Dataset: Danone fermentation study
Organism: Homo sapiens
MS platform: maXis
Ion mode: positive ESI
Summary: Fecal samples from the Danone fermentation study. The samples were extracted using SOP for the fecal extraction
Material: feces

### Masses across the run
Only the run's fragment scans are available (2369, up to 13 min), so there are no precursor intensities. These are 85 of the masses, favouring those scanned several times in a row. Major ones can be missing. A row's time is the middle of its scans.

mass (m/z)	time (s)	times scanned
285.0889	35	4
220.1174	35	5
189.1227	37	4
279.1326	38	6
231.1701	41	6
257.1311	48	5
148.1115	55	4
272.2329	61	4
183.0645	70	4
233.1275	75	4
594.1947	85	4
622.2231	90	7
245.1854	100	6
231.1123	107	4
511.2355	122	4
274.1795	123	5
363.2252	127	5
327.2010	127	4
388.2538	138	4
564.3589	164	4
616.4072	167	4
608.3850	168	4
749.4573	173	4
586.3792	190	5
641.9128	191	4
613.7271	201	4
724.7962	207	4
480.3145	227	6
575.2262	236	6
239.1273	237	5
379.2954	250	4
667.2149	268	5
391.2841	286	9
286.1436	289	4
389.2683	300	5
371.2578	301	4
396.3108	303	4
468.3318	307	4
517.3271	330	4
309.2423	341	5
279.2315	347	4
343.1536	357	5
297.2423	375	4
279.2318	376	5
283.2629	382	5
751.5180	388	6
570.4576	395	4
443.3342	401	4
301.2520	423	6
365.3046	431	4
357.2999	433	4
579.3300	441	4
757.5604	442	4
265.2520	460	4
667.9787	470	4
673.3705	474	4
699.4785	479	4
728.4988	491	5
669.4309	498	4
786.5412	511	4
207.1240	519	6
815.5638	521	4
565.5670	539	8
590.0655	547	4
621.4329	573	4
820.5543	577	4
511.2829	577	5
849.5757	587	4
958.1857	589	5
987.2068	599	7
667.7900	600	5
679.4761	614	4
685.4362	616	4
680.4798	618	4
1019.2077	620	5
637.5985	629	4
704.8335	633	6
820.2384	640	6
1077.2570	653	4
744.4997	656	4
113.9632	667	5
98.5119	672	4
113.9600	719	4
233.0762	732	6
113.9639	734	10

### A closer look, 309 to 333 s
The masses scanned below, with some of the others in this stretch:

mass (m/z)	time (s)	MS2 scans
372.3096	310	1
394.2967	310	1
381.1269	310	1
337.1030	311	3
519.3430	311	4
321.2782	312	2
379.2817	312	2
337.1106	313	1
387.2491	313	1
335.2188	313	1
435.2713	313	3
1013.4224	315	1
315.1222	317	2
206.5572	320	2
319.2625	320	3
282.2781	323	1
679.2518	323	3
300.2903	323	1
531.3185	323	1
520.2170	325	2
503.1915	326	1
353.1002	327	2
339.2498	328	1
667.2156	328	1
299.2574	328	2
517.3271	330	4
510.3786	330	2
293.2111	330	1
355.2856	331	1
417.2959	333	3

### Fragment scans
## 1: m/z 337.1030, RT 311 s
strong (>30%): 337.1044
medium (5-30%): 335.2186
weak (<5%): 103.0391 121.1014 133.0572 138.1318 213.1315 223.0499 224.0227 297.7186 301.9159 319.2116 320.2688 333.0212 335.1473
Ion formula probably C18H18NaO5+. Another ion of the same compound would help confirm this.

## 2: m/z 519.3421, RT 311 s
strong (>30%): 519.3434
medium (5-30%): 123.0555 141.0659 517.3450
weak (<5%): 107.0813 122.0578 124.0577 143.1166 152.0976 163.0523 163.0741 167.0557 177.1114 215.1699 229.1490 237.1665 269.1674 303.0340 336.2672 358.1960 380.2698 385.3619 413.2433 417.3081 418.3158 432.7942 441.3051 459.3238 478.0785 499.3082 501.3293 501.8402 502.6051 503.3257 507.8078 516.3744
Losses from the precursor: H2O to 501.3293. Fragments with one fitting formula: 167.0557 C6H7N4O2+, 107.0813 C3H11N2O2+. No confident formula. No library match.

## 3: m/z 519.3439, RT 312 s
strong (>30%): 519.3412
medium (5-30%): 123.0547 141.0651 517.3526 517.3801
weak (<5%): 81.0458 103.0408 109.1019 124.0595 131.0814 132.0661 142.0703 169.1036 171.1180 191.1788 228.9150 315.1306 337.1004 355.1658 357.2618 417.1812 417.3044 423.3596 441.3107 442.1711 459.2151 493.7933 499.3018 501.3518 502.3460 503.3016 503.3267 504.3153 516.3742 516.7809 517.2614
Fragments with one fitting formula: 141.0651 C6H9N2O2+, 131.0814 C5H11N2O2+. No confident formula. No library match.

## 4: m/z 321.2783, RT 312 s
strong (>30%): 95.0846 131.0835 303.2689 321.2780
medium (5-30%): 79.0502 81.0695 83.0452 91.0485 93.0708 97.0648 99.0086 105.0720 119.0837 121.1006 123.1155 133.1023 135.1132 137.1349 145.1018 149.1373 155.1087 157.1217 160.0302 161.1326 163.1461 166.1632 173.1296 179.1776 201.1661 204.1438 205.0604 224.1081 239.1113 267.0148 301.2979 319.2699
Composition C21H37O2+; not identified further.

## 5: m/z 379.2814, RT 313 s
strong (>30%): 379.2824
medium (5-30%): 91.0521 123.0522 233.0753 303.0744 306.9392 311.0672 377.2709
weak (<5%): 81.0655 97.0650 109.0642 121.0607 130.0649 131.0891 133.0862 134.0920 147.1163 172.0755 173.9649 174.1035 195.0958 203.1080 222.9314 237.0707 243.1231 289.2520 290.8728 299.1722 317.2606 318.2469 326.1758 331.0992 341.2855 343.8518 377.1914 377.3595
Fragments with one fitting formula: 147.1163 C11H15+, 133.0862 C6H13O3+, 130.0649 C9H8N+, 97.0650 C6H9O+. No confident formula. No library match.

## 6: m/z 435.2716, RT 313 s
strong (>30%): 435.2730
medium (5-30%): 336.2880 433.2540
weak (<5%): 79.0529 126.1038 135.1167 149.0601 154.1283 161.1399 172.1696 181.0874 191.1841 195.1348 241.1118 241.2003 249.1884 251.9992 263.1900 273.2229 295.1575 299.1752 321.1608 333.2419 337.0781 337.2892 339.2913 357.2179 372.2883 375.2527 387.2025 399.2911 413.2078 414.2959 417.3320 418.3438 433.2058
Fragments with one fitting formula: 172.1696 C10H22NO+, 161.1399 C6H17N4O+, 135.1167 C10H15+. No confident formula. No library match.

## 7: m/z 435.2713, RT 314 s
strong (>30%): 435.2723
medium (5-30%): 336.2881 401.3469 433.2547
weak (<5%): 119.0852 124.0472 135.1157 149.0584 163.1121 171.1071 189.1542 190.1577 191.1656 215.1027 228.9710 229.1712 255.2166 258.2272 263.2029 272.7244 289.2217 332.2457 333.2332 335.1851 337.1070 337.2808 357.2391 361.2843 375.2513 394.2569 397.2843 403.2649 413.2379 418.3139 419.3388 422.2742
Ion formula probably C23H40NaO6+. This spectrum alone may not be enough to confirm it.

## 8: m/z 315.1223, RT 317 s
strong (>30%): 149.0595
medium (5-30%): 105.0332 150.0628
Tentatively Diethylene glycol dibenzoate, O=C(OCCOCCOC(=O)c1ccccc1)c1ccccc1 (C18H18O5, [M+H]+).
Annotated peaks:
  149.0595: C9H9O2+
  105.0332: C7H5O+
Candidates for C18H18O5 [M+H]+, with the chance of each:
  Diethylene glycol dibenzoate, O=C(OCCOCCOC(=O)c1ccccc1)c1ccccc1 0.62
  other 0.38

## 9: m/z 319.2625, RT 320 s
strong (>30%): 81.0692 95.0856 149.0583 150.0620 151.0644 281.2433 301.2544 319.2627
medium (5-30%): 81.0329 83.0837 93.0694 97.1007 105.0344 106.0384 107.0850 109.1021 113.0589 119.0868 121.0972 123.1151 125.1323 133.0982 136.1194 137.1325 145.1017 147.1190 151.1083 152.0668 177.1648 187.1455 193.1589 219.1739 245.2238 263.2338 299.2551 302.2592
Ion formula probably C21H35O2+. Another ion of the same compound would help confirm this.

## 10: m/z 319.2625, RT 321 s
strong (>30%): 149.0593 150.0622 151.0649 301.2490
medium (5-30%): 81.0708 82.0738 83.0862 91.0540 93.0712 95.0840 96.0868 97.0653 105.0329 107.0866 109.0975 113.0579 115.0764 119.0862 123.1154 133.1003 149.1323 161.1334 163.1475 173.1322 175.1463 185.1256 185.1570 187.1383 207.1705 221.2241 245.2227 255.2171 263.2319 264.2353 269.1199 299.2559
Ion formula probably C21H35O2+. Another ion of the same compound would help confirm this.

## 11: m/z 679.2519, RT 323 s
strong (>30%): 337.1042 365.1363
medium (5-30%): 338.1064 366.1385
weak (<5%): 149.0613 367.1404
Tentative formulas, best first: C26H44N2NaO17+, score 0.13. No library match.

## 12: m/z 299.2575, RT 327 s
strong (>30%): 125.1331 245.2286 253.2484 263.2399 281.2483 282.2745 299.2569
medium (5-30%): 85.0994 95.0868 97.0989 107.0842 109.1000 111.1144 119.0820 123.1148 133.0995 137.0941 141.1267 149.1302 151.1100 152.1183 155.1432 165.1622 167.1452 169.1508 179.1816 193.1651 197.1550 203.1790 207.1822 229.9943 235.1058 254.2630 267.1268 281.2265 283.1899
Composition C18H35O3+; not identified further.

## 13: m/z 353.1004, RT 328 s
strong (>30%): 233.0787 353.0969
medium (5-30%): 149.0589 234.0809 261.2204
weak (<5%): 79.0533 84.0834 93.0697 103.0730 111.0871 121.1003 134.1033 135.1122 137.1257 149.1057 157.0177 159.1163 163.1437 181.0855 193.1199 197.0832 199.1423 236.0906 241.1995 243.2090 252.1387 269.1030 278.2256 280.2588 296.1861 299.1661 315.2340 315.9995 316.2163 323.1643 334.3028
C18H18NaO6+; most likely C18H18O6 as [M+Na]+. No structure assigned. A better scan would help confirm this.
Annotated peaks:
  353.0969: C18H18NaO6+ (precursor)
  233.0787: C11H14NaO4+
  149.0589: C9H9O2+
  121.1003: C9H13+
Candidates for C18H18O6 [M+Na]+, with the chance of each:
  O=C(OCCOCCOC(=O)c1ccccc1O)c1ccccc1 (in silico) 0.18
  other 0.82

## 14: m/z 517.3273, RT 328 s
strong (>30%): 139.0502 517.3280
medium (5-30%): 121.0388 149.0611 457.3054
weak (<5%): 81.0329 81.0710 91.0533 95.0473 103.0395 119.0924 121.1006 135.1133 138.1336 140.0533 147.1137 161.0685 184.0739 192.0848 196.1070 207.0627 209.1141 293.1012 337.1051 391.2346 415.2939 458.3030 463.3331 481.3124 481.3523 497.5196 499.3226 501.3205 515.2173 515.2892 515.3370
Ion formula probably C29H45N2O6+.
Annotated peaks:
  517.3280: C29H45N2O6+ (precursor)
  457.3054: C27H41N2O4+ (loss of C2H4O2)
  415.2939: C25H39N2O3+
  293.1012: C15H17O6+
  139.0502: C6H7N2O2+
  121.1006: C9H13+
  121.0388: C6H5N2O+
  103.0395: C4H7O3+
  91.0533: C7H7+

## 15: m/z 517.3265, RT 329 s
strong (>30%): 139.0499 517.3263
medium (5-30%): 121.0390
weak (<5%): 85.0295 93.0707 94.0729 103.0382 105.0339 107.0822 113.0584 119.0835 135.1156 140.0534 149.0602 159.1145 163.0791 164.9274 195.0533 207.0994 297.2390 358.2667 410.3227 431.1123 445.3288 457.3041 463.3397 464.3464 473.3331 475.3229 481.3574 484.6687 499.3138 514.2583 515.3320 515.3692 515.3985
Ion formula probably C29H45N2O6+.
Annotated peaks:
  517.3263: C29H45N2O6+ (precursor)
  499.3138: C29H43N2O5+ (loss of H2O)
  457.3041: C27H41N2O4+ (loss of C2H4O2)
  139.0499: C6H7N2O2+
  121.0390: C6H5N2O+
  103.0382: C4H7O3+

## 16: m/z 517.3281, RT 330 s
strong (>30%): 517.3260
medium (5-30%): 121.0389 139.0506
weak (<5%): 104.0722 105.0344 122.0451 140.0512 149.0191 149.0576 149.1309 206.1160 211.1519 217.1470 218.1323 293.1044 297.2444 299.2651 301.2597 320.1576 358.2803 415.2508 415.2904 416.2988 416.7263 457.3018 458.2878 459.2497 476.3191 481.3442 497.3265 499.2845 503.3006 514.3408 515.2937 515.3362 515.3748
Ion formula probably C29H45N2O6+. A better scan would help confirm this.
Annotated peaks:
  517.3260: C29H45N2O6+ (precursor)
  458.2878: C27H40NO5+ (loss of C2H5NO)
  149.0191: C3H5N2O5+
  139.0506: C6H7N2O2+
  121.0389: C6H5N2O+

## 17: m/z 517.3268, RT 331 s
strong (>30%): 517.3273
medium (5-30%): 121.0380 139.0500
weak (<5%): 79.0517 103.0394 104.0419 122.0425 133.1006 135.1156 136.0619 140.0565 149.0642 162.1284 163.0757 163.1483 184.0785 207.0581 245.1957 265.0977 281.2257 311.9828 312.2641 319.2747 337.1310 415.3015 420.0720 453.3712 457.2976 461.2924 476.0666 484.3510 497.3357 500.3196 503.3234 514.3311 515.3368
Ion formula probably C29H45N2O6+.
Annotated peaks:
  517.3273: C29H45N2O6+ (precursor)
  281.2257: C21H29+
  163.1483: C12H19+
  163.0757: C10H11O2+
  139.0500: C6H7N2O2+
  135.1156: C10H15+
  103.0394: C4H7O3+

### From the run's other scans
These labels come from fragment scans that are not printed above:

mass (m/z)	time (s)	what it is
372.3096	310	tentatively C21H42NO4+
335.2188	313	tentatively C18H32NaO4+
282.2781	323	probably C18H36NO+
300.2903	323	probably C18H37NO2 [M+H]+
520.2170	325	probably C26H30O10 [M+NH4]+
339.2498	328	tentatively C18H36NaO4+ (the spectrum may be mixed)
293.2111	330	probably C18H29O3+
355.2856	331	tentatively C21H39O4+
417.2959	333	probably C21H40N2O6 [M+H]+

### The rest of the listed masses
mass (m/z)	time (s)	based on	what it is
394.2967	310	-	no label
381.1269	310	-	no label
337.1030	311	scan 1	tentatively C18H18NaO5+
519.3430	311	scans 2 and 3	no label
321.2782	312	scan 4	probably C21H37O2+
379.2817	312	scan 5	no label
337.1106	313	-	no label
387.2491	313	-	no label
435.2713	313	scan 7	tentatively C23H40NaO6+
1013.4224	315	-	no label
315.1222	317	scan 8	tentatively Diethylene glycol dibenzoate, C18H18O5 [M+H]+, usually a lab contaminant
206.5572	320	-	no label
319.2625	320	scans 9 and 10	tentatively C21H35O2+
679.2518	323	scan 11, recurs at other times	no label (perhaps background, or a peak's tail)
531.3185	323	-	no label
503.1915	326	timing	probably [M+H]+ of the molecule that gives 520.2170 (C26H30O10)
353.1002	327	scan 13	probably C18H18O6 [M+Na]+
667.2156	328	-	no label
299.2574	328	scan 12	probably C18H35O3+
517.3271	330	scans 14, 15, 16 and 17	tentatively C29H45N2O6+
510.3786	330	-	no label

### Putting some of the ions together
- At 325 s, 2 masses probably come from one molecule, C26H30O10: 520.2170 [M+NH4]+ and 503.1915 [M+H]+.